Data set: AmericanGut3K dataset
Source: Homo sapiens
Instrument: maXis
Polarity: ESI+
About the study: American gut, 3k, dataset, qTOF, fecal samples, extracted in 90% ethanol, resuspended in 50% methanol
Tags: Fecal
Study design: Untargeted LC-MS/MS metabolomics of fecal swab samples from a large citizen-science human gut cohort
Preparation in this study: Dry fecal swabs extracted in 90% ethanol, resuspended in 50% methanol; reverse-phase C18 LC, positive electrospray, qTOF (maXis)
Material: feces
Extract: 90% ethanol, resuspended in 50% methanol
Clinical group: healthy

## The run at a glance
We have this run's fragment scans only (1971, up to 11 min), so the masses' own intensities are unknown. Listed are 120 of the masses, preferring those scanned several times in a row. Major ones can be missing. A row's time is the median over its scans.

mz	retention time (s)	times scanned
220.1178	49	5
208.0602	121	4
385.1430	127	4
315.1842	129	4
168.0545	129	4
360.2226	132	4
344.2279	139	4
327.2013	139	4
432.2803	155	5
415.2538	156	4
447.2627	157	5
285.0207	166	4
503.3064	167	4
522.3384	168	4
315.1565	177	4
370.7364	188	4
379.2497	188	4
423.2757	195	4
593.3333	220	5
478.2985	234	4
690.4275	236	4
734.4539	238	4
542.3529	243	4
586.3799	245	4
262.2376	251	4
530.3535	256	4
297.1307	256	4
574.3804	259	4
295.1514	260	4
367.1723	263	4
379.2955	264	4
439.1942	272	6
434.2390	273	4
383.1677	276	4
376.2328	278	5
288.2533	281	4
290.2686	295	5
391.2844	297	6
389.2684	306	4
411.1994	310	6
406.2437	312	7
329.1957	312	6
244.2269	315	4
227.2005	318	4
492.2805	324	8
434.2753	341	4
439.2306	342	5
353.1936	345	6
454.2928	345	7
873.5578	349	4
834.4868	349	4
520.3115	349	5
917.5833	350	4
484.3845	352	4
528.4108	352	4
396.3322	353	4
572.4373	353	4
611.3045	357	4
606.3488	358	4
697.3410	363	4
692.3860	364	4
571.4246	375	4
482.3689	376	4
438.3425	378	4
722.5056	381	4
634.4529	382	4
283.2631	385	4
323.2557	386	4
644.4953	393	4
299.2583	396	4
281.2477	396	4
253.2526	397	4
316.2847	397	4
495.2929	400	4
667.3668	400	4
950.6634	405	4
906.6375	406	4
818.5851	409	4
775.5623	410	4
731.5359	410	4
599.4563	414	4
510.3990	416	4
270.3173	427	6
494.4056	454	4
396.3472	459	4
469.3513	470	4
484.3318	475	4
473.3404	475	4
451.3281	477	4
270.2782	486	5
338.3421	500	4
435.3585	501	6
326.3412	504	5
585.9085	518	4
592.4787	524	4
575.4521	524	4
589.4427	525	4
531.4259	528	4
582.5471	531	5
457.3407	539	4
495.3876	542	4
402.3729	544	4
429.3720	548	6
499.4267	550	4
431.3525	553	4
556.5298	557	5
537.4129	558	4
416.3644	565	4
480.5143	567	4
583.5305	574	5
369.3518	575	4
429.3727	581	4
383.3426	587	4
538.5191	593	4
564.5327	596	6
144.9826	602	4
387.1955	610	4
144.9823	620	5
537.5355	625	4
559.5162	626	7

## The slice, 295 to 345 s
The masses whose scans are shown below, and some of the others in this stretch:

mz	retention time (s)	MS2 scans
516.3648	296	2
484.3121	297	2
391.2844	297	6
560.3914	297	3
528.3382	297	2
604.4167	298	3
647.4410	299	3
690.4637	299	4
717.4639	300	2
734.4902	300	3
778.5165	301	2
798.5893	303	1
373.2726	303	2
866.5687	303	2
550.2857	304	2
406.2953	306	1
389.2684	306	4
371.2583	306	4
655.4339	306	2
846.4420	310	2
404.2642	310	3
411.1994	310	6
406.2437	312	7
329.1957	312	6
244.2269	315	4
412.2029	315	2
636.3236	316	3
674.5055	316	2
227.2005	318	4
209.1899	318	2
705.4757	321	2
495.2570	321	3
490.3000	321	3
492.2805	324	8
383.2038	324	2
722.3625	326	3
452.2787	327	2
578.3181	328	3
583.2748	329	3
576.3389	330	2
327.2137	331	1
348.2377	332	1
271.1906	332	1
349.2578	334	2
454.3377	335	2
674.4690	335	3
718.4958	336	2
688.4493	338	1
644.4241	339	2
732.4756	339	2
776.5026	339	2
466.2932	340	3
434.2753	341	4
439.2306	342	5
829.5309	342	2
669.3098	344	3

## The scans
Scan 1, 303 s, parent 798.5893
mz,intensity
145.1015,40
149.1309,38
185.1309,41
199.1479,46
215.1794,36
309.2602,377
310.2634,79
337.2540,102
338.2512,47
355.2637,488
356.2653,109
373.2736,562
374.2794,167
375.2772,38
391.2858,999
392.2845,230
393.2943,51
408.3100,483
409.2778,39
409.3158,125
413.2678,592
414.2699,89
Composition C48H80NO8+; not identified further. This ion alone may not settle the call.
Peak formulas, by exact mass:
- 145.1015: C11H13+
- 185.1309: C14H17+
- 199.1479: C15H19+
- 337.2540: C24H33O+
- 338.2512: C16H36NO6+
- 355.2637: C24H35O2+
- 373.2736: C24H37O3+
- 408.3100: C24H42NO4+
- 413.2678: C26H37O4+

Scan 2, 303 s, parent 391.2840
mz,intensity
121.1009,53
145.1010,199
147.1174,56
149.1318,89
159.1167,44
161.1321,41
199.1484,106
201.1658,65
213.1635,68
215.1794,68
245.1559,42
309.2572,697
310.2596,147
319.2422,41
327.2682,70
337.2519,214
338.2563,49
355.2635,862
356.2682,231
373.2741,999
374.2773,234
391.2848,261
Level 3: C24H38O4 | [M+H]+ | 12-Ketolithocholic acid or isomer | CC(CCC(=O)O)C1CCC2C3CCC4CC(O)CCC4(C)C3CC(=O)C12C.
Peak formulas, by exact mass:
- 145.1010: C11H13+
- 149.1318: C11H17+
- 161.1321: C12H17+
- 199.1484: C15H19+
- 213.1635: C16H21+
- 215.1794: C16H23+
- 309.2572: C23H33+
- 319.2422: C24H31+
- 327.2682: C23H35O+ (CH2O2 + H2O lost)
- 337.2519: C24H33O+ (3 H2O lost)
- 355.2635: C24H35O2+ (2 H2O lost)
- 373.2741: C24H37O3+ (H2O lost)
- 391.2848: C24H39O4+ precursor

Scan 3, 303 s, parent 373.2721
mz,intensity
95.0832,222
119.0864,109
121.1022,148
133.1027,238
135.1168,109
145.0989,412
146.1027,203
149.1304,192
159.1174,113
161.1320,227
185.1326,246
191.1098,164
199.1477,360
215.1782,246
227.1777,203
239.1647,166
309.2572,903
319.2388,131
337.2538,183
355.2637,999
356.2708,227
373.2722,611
Composition C24H37O3+; not identified further. Class: Steroids and steroid derivatives.
Peak formulas, by exact mass:
- 135.1168: C10H15+
- 159.1174: C12H15+
- 161.1320: C12H17+
- 185.1326: C14H17+
- 199.1477: C15H19+
- 215.1782: C16H23+
- 227.1777: C17H23+
- 239.1647: C14H23O3+
- 309.2572: C23H33+ (CH2O2 + H2O lost)
- 337.2538: C24H33O+ (2 H2O lost)
- 355.2637: C24H35O2+ (H2O lost)
- 356.2708: C24H36O2+•
- 373.2722: C24H37O3+ precursor
Possible structures (probability):
- 9% CC(C=CC(=O)O)C1CCC2C3CCC4CCCCC4(C)C3CC(=O)C12C as [M+H]+
- 5% 12-Ketolithocholic acid, CC(CCC(=O)O)C1CCC2C3CCC4CC(O)CCC4(C)C3CC(=O)C12C as [M+H-H2O]+
- 86% not listed

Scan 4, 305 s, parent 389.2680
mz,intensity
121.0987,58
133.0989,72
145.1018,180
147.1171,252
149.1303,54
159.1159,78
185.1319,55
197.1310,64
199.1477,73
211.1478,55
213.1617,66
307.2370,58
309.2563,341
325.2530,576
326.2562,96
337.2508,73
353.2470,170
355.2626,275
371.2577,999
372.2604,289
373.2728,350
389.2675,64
Composition C24H37O4+; not identified further.
Peak formulas, by exact mass:
- 145.1018: C11H13+
- 147.1171: C11H15+
- 159.1159: C12H15+
- 185.1319: C14H17+
- 197.1310: C15H17+
- 199.1477: C15H19+
- 211.1478: C16H19+
- 309.2563: C23H33+ (CH4O4 lost)
- 325.2530: C23H33O+ (CH2O2 + H2O lost)
- 353.2470: C24H33O2+ (2 H2O lost)
- 371.2577: C24H35O3+ (H2O lost)
- 389.2675: C24H37O4+ precursor

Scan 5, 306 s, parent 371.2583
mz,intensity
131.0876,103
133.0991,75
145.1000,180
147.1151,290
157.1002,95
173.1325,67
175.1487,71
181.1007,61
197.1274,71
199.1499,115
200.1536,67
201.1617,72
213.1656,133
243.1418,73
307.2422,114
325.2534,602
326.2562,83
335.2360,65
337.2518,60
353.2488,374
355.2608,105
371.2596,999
Composition C24H35O3+; not identified further.
Peak formulas, by exact mass:
- 145.1000: C11H13+
- 157.1002: C12H13+
- 173.1325: C13H17+
- 175.1487: C13H19+
- 181.1007: C14H13+
- 307.2422: C23H31+ (CH2O2 + H2O lost)
- 325.2534: C23H33O+ (CH2O2 lost)
- 335.2360: C24H31O+ (2 H2O lost)
- 353.2488: C24H33O2+ (H2O lost)
- 371.2596: C24H35O3+ precursor
Possible structures for C24H34O3 [M+H]+ (probability):
- 10% CC(CCC(=O)O)C1CCC2C3C=CC4C=CCCC4(C)C3CC(=O)C12C (in silico)
- 4% 3-Oxo-5beta-chola-8(14),11-dien-24-oic Acid, CC(CCC(=O)O)C1CCC2=C3CCC4CC(=O)CCC4(C)C3C=CC21C
- 86% not listed

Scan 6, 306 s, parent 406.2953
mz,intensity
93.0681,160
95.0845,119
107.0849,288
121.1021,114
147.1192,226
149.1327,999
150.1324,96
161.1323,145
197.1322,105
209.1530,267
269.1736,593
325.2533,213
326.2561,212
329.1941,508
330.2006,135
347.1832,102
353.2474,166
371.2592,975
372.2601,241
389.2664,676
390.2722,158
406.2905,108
Likely formula C24H36O4 ([M+NH4]+, ion C24H40NO4+).
Peak formulas, by exact mass:
- 95.0845: C7H11+
- 107.0849: C8H11+
- 149.1327: C11H17+
- 161.1323: C12H17+
- 197.1322: C15H17+
- 209.1530: C13H21O2+
- 269.1736: C15H25O4+
- 325.2533: C23H33O+
- 353.2474: C24H33O2+ (2 H2O + NH3 lost)
- 371.2592: C24H35O3+ (H2O + NH3 lost)
- 389.2664: C24H37O4+ (NH3 lost)
- 406.2905: C24H40NO4+ precursor
Possible structures for C24H36O4 [M+NH4]+ (probability):
- 30% 3,12-Diketocholanic acid, CC(CCC(=O)O)C1CCC2C3CCC4CC(=O)CCC4(C)C3CC(=O)C12C
- 4% 3,7-Diketocholanic acid, CC(CCC(=O)O)C1CCC2C3C(=O)CC4CC(=O)CCC4(C)C3CCC12C
- 66% not listed

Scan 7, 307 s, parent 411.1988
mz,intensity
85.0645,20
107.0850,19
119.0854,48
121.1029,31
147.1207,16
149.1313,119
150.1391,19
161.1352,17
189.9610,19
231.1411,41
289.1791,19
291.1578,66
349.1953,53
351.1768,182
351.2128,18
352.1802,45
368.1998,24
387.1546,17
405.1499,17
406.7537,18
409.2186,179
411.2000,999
Likely formula C19H32O8 ([M+Na]+, ion C19H32NaO8+).
Peak formulas, by exact mass:
- 85.0645: C5H9O+
- 107.0850: C8H11+
- 119.0854: C9H11+
- 149.1313: C11H17+
- 289.1791: C18H25O3+
- 351.1768: C17H28NaO6+ (C2H4O2 lost)
- 411.2000: C19H32NaO8+ precursor

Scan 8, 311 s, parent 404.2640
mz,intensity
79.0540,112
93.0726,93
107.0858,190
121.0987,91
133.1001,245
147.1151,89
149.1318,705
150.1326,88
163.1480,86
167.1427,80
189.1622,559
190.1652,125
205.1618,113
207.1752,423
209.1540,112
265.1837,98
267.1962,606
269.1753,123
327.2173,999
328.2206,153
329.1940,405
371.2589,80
Likely formula C20H34O7 ([M+NH4]+, ion C20H38NO7+).
Peak formulas, by exact mass:
- 79.0540: C6H7+
- 107.0858: C8H11+
- 149.1318: C11H17+
- 163.1480: C12H19+
- 167.1427: C11H19O+
- 189.1622: C14H21+
- 207.1752: C14H23O+
- 209.1540: C13H21O2+
- 267.1962: C16H27O3+
- 269.1753: C15H25O4+
- 327.2173: C18H31O5+ (C2H7NO2 lost)
- 329.1940: C17H29O6+ (C3H9NO lost)

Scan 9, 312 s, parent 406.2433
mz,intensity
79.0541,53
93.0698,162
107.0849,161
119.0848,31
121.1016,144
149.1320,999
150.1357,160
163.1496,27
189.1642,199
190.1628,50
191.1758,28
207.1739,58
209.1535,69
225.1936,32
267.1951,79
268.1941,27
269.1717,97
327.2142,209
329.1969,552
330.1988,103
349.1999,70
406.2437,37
Appears at about the same time as scan 7, and the two masses fit one molecule, C19H32O8, as [M+Na]+ there and [M+NH4]+ here. That would make the ion C19H36NO8+.
Peak formulas, by exact mass:
- 79.0541: C6H7+
- 93.0698: C7H9+
- 107.0849: C8H11+
- 121.1016: C9H13+
- 149.1320: C11H17+
- 189.1642: C14H21+
- 207.1739: C14H23O+
- 209.1535: C13H21O2+
- 267.1951: C16H27O3+
- 327.2142: C18H31O5+ (CH5NO3 lost)
- 329.1969: C17H29O6+ (C2H7NO2 lost)
- 406.2437: C19H36NO8+ precursor

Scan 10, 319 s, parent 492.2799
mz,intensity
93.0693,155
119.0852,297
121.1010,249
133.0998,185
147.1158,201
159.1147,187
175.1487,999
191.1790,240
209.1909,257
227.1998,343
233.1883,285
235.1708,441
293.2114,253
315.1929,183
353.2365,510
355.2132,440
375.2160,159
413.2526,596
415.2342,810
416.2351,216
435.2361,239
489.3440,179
Composition C23H42NO10+; not identified further.
Peak formulas, by exact mass:
- 93.0693: C7H9+
- 119.0852: C9H11+
- 121.1010: C9H13+
- 147.1158: C11H15+
- 175.1487: C13H19+
- 191.1790: C14H23+
- 209.1909: C14H25O+
- 227.1998: C14H27O2+
- 233.1883: C16H25O+
- 293.2114: C18H29O3+
- 315.1929: C20H27O3+
- 355.2132: C22H29NO3+•
- 375.2160: C22H31O5+
- 413.2526: C22H37O7+ (CH5NO3 lost)
- 415.2342: C21H35O8+ (C2H7NO2 lost)

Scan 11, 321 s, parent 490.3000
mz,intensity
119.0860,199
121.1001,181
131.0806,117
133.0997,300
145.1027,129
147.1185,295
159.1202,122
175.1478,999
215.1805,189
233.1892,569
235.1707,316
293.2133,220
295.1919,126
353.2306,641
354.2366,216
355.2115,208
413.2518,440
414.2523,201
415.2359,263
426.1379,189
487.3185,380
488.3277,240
Composition C24H44NO9+; not identified further.
Peak formulas, by exact mass:
- 119.0860: C9H11+
- 121.1001: C9H13+
- 175.1478: C13H19+
- 233.1892: C16H25O+
- 293.2133: C21H27N+•
- 353.2306: C20H33O5+
- 355.2115: C19H31O6+
- 413.2518: C22H37O7+ (C2H7NO2 lost)

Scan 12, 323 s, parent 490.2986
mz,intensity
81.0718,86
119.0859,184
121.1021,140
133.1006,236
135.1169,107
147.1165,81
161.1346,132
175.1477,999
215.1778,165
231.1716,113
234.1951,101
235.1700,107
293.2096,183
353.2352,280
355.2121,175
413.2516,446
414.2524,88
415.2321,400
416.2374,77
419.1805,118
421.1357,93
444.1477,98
Composition C24H44NO9+; not identified further.
Peak formulas, by exact mass:
- 119.0859: C9H11+
- 135.1169: C10H15+
- 147.1165: C11H15+
- 175.1477: C13H19+
- 215.1778: C16H23+
- 235.1700: C15H23O2+
- 293.2096: C18H29O3+
- 353.2352: C23H31NO2+•
- 355.2121: C19H31O6+
- 413.2516: C22H37O7+ (C2H7NO2 lost)
- 415.2321: C21H35O8+ (C3H9NO lost)

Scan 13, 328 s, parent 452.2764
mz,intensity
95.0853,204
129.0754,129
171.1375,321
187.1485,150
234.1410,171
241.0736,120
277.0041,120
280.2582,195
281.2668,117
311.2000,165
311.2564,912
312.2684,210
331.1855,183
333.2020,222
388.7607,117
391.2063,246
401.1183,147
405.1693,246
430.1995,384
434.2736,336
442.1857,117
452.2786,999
LPE 16:1, C21H42NO7P, [M+H]+; lysophosphatidylethanolamine by its class-specific fragments.
Peak formulas, by exact mass:
- 95.0853: C7H11+
- 171.1375: C10H19O2+
- 187.1485: C14H19+
- 311.2564: C19H35O3+
- 331.1855: C13H32O7P+
- 452.2786: C21H43NO7P+ precursor

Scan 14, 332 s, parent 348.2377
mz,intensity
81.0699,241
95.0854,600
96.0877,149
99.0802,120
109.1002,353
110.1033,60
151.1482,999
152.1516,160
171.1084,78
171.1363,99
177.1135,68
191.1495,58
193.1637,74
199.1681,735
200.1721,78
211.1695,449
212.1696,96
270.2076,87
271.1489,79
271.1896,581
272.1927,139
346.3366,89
Likely formula C17H30O6 ([M+NH4]+, ion C17H34NO6+).
Peak formulas, by exact mass:
- 81.0699: C6H9+
- 95.0854: C7H11+
- 99.0802: C6H11O+
- 109.1002: C8H13+
- 151.1482: C11H19+
- 199.1681: C12H23O2+
- 211.1695: C13H23O2+
- 271.1896: C15H27O4+ (C2H7NO2 lost)
Possible structures for C17H30O6 [M+NH4]+ (probability):
- 15% CCCCCCCCC(OC(C)=O)C(COC(C)=O)OC(C)=O (in silico)
- 9% 2,2-bis(acetyloxymethyl)nonyl acetate, CCCCCCCC(COC(C)=O)(COC(C)=O)COC(C)=O
- 5% (3,7-diacetyloxy-2,8-dimethylnonan-5-yl) acetate, CC(=O)OC(CC(OC(C)=O)C(C)C)CC(OC(C)=O)C(C)C
- 71% not listed

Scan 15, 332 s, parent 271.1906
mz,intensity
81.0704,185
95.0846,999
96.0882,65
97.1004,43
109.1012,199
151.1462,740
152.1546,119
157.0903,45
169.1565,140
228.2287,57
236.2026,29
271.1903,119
Likely formula C15H26O4 ([M+H]+, ion C15H27O4+).
Peak formulas, by exact mass:
- 81.0704: C6H9+
- 95.0846: C7H11+
- 97.1004: C7H13+
- 109.1012: C8H13+
- 271.1903: C15H27O4+ precursor
Possible structures for C15H26O4 [M+H]+ (probability):
- 8% [(Z)-2-acetyloxyundec-5-enyl] acetate, CCCCCC=CCCC(COC(C)=O)OC(C)=O
- 4% CC(=O)OCCC1C(C)(C)CCCC1(C)OC(C)=O
- 3% CCCCCC=CCC(CCOC(C)=O)OC(C)=O (in silico)
- 85% not listed

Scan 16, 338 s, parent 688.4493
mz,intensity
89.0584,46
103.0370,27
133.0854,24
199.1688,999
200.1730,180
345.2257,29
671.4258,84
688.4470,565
Likely formula C32H62O14 ([M+NH4]+, ion C32H66NO14+). Class: Carboxylic acids and derivatives.
Peak formulas, by exact mass:
- 199.1688: C12H23O2+
- 688.4470: C32H66NO14+ precursor
Possible structures for C32H62O14 [M+NH4]+ (probability):
- 50% CCCCCCCCCC(=O)OCCOCCOCCOCCOCCOCCOCCOCCOCCOCCOCC(=O)O
- 5% CCCCCCCCCC(=O)OCCOC(=O)COCCOCCOCCOCCOCCOCCOCCOCCOCCO (in silico)
- 45% not listed

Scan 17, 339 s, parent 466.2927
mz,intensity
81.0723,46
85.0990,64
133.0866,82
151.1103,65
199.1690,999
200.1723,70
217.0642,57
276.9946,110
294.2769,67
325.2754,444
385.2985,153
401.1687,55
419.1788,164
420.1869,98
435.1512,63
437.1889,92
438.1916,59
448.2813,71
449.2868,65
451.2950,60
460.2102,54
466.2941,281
Lipid: LPE 17:1 (C22H44NO7P, [M+H]+).
Peak formulas, by exact mass:
- 199.1690: C12H23O2+
- 294.2769: C19H36NO+
- 448.2813: C22H43NO6P+ (H2O lost)
- 466.2941: C22H45NO7P+ precursor

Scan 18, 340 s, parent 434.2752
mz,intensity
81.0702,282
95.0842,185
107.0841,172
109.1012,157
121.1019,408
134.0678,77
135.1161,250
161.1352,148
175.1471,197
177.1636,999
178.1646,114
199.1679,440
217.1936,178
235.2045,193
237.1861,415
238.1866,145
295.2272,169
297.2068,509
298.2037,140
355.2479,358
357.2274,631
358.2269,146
Likely formula C21H36O8 ([M+NH4]+, ion C21H40NO8+). Class: Carboxylic acids and derivatives.
Peak formulas, by exact mass:
- 81.0702: C6H9+
- 109.1012: C8H13+
- 121.1019: C9H13+
- 135.1161: C10H15+
- 175.1471: C13H19+
- 177.1636: C13H21+
- 199.1679: C12H23O2+
- 217.1936: C16H25+
- 235.2045: C16H27O+
- 295.2272: C18H31O3+
- 297.2068: C17H29O4+
- 355.2479: C20H35O5+ (CH5NO3 lost)
- 357.2274: C19H33O6+ (C2H7NO2 lost)
Possible structures for C21H36O8 [M+NH4]+ (probability):
- 7% [7-acetyloxy-4,4-bis(3-acetyloxypropyl)heptyl] acetate, CC(=O)OCCCC(CCCOC(C)=O)(CCCOC(C)=O)CCCOC(C)=O
- 5% [(2S,3S,4R)-2,3,4-triacetyloxytridecyl] acetate, CCCCCCCCCC(OC(C)=O)C(OC(C)=O)C(COC(C)=O)OC(C)=O
- 88% not listed

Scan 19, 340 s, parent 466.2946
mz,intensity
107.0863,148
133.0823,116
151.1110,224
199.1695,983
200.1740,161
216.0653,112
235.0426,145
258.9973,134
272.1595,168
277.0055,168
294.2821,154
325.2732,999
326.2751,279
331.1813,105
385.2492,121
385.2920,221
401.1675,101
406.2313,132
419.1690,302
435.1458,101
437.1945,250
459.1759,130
[M+H]+ of LPE 17:1, C22H44NO7P (rule-based lipid annotation).
Peak formulas, by exact mass:
- 107.0863: C8H11+
- 151.1110: C10H15O+
- 199.1695: C12H23O2+
- 325.2732: C20H37O3+
- 385.2492: C21H38O4P+

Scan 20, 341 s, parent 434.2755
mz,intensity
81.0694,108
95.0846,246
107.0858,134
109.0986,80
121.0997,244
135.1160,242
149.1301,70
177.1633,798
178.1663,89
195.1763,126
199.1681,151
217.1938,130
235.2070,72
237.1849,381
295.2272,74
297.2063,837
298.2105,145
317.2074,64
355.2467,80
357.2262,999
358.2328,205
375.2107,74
Likely formula C21H36O8 ([M+NH4]+, ion C21H40NO8+).
Peak formulas, by exact mass:
- 81.0694: C6H9+
- 95.0846: C7H11+
- 107.0858: C8H11+
- 135.1160: C10H15+
- 177.1633: C13H21+
- 199.1681: C12H23O2+
- 217.1938: C16H25+
- 237.1849: C15H25O2+
- 295.2272: C18H31O3+
- 297.2063: C17H29O4+
- 355.2467: C20H35O5+ (CH5NO3 lost)
- 357.2262: C19H33O6+ (C2H7NO2 lost)
Possible structures for C21H36O8 [M+NH4]+ (probability):
- 8% [7-acetyloxy-4,4-bis(3-acetyloxypropyl)heptyl] acetate, CC(=O)OCCCC(CCCOC(C)=O)(CCCOC(C)=O)CCCOC(C)=O
- 5% [(2S,3S,4R)-2,3,4-triacetyloxytridecyl] acetate, CCCCCCCCCC(OC(C)=O)C(OC(C)=O)C(COC(C)=O)OC(C)=O
- 87% not listed

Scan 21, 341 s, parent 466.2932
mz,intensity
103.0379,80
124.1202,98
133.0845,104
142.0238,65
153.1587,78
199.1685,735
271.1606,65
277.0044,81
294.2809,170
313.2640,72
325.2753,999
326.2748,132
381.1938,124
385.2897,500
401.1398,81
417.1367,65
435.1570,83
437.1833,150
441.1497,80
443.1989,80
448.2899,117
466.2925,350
LPE 17:1, C22H44NO7P, [M+H]+; lysophosphatidylethanolamine by its class-specific fragments. The chain is known only by its carbons and double bonds.
Peak formulas, by exact mass:
- 103.0379: C4H7O3+
- 199.1685: C12H23O2+
- 466.2925: C22H45NO7P+ precursor

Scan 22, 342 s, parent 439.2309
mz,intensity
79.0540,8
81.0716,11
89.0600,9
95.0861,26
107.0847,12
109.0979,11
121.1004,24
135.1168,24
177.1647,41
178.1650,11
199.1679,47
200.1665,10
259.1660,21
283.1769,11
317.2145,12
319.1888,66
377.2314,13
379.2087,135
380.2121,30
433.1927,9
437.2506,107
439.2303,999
Comes out with scan 18, and together they fit one molecule, C21H36O8, as [M+NH4]+ there and [M+Na]+ here. The ion is then C21H36NaO8+.
Peak formulas, by exact mass:
- 79.0540: C6H7+
- 89.0600: C4H9O2+
- 95.0861: C7H11+
- 107.0847: C8H11+
- 121.1004: C9H13+
- 135.1168: C10H15+
- 199.1679: C12H23O2+
- 259.1660: C15H24NaO2+
- 377.2314: C20H34NaO5+ (CH2O3 lost)
- 379.2087: C19H32NaO6+ (C2H4O2 lost)
- 439.2303: C21H36NaO8+ precursor

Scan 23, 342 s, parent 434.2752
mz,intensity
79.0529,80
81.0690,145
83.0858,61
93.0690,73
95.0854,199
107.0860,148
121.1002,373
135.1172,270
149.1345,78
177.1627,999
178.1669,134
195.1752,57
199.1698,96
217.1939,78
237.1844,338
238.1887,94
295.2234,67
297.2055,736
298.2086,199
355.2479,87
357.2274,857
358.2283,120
Likely formula C21H36O8 ([M+NH4]+, ion C21H40NO8+).
Peak formulas, by exact mass:
- 81.0690: C6H9+
- 83.0858: C6H11+
- 93.0690: C7H9+
- 95.0854: C7H11+
- 107.0860: C8H11+
- 121.1002: C9H13+
- 135.1172: C10H15+
- 177.1627: C13H21+
- 199.1698: C12H23O2+
- 217.1939: C16H25+
- 237.1844: C15H25O2+
- 297.2055: C17H29O4+
- 355.2479: C20H35O5+ (CH5NO3 lost)
- 357.2274: C19H33O6+ (C2H7NO2 lost)
Possible structures for C21H36O8 [M+NH4]+ (probability):
- 8% [7-acetyloxy-4,4-bis(3-acetyloxypropyl)heptyl] acetate, CC(=O)OCCCC(CCCOC(C)=O)(CCCOC(C)=O)CCCOC(C)=O
- 5% [(2S,3S,4R)-2,3,4-triacetyloxytridecyl] acetate, CCCCCCCCCC(OC(C)=O)C(OC(C)=O)C(COC(C)=O)OC(C)=O
- 87% not listed

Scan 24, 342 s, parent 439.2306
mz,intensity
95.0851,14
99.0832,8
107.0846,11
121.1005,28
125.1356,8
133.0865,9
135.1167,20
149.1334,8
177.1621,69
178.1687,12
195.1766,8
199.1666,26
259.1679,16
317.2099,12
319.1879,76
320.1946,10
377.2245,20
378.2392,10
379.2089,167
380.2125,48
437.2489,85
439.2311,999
Comes out with scan 18, and together they fit one molecule, C21H36O8, as [M+NH4]+ there and [M+Na]+ here. That would make the ion C21H36NaO8+.
Peak formulas, by exact mass:
- 95.0851: C7H11+
- 107.0846: C8H11+
- 121.1005: C9H13+
- 135.1167: C10H15+
- 259.1679: C15H24NaO2+
- 379.2089: C19H32NaO6+ (C2H4O2 lost)
- 439.2311: C21H36NaO8+ precursor

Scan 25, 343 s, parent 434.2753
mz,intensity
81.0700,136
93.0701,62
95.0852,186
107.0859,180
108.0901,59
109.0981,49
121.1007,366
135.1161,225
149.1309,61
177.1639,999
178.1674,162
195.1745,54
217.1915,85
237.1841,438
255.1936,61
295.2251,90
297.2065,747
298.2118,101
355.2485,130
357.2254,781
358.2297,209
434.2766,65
Likely formula C21H36O8 ([M+NH4]+, ion C21H40NO8+).
Peak formulas, by exact mass:
- 81.0700: C6H9+
- 93.0701: C7H9+
- 95.0852: C7H11+
- 107.0859: C8H11+
- 121.1007: C9H13+
- 135.1161: C10H15+
- 177.1639: C13H21+
- 195.1745: C13H23O+
- 237.1841: C15H25O2+
- 255.1936: C15H27O3+
- 295.2251: C18H31O3+
- 297.2065: C17H29O4+
- 355.2485: C20H35O5+ (CH5NO3 lost)
- 357.2254: C19H33O6+ (C2H7NO2 lost)
- 434.2766: C21H40NO8+ precursor
Possible structures for C21H36O8 [M+NH4]+ (probability):
- 8% [7-acetyloxy-4,4-bis(3-acetyloxypropyl)heptyl] acetate, CC(=O)OCCCC(CCCOC(C)=O)(CCCOC(C)=O)CCCOC(C)=O
- 5% [(2S,3S,4R)-2,3,4-triacetyloxytridecyl] acetate, CCCCCCCCCC(OC(C)=O)C(OC(C)=O)C(COC(C)=O)OC(C)=O
- 87% not listed

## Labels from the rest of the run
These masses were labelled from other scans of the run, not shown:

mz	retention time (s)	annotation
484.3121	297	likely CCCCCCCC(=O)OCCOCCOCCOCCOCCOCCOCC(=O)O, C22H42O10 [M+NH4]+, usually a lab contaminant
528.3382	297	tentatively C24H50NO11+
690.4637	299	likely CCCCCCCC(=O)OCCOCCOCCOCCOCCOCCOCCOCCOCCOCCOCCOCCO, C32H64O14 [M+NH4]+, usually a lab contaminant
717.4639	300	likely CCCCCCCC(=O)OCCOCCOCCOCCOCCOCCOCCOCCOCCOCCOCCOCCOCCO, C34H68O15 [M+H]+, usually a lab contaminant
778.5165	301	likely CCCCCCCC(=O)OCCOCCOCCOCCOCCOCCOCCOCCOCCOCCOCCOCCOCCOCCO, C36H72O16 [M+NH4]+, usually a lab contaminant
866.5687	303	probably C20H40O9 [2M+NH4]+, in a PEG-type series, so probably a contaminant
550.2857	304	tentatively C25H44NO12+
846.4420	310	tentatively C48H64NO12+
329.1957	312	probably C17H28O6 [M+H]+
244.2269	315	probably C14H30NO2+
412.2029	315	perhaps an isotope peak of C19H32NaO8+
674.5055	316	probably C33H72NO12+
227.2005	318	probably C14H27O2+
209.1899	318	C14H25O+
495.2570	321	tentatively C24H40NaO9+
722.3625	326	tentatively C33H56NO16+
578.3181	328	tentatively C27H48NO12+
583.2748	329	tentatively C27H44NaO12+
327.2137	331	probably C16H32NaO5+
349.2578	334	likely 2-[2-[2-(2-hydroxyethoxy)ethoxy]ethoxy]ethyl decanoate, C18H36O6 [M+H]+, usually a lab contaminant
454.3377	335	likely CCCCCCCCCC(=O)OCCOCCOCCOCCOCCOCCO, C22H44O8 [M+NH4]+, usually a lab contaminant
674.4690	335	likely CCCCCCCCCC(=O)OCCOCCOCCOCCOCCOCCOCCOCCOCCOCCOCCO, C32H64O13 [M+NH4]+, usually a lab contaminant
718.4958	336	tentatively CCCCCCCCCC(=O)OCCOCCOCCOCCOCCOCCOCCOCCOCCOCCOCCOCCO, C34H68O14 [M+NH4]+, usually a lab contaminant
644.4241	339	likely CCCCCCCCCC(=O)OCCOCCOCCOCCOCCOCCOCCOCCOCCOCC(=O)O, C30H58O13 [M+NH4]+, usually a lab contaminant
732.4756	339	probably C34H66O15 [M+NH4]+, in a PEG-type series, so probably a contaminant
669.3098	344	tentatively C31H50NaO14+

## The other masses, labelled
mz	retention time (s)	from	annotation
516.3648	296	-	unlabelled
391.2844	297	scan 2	tentatively 12-Ketolithocholic acid or an isomer, C24H38O4 [M+H]+
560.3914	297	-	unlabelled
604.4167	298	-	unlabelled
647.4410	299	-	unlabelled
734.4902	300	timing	probably [M+NH4]+ of the molecule that gives 717.4639 (C34H68O15), usually a lab contaminant
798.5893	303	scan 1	probably C48H80NO8+
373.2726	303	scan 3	C24H37O3+
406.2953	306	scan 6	probably C24H36O4 [M+NH4]+
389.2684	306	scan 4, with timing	probably [M+H]+ of the molecule that gives 406.2953 (C24H36O4)
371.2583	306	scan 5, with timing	probably [M+H-H2O]+ of the molecule that gives 406.2953 (C24H36O4)
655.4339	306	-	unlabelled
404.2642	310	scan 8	probably C20H34O7 [M+NH4]+
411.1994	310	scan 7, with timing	probably [M+Na]+ of the molecule that gives 406.2437 (C19H32O8)
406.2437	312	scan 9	probably C19H32O8 [M+NH4]+
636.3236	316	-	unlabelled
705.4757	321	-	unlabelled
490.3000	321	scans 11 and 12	C24H44NO9+
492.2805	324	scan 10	C23H42NO10+
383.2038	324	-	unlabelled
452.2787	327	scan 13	LPE 16:1, C21H42NO7P [M+H]+
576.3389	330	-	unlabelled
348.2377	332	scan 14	probably C17H30O6 [M+NH4]+
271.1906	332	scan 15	probably C15H26O4 [M+H]+
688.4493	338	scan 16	probably C32H62O14 [M+NH4]+, in a PEG-type series, so probably a contaminant
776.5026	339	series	probably a PEG-type polymer or detergent, in a series with steps of C2H4O
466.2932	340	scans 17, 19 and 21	LPE 17:1, C22H44NO7P [M+H]+
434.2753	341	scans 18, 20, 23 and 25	probably C21H36O8 [M+NH4]+
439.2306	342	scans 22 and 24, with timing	probably [M+Na]+ of the molecule that gives 434.2753 (C21H36O8)
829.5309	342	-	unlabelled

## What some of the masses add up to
- At 300 s, 2 masses probably come from one molecule, likely CCCCCCCC(=O)OCCOCCOCCOCCOCCOCCOCCOCCOCCOCCOCCOCCOCCO (C34H68O15), usually a lab contaminant: 717.4639 [M+H]+ and 734.4902 [M+NH4]+.
- At 306 s, 3 masses probably come from one molecule, C24H36O4: 406.2953 [M+NH4]+, 389.2684 [M+H]+ and 371.2583 [M+H-H2O]+.
- At 312 s, 2 masses probably come from one molecule, C19H32O8: 406.2437 [M+NH4]+ and 411.1994 [M+Na]+.
- At 341 s, 2 masses probably come from one molecule, C21H36O8: 434.2753 [M+NH4]+ and 439.2306 [M+Na]+.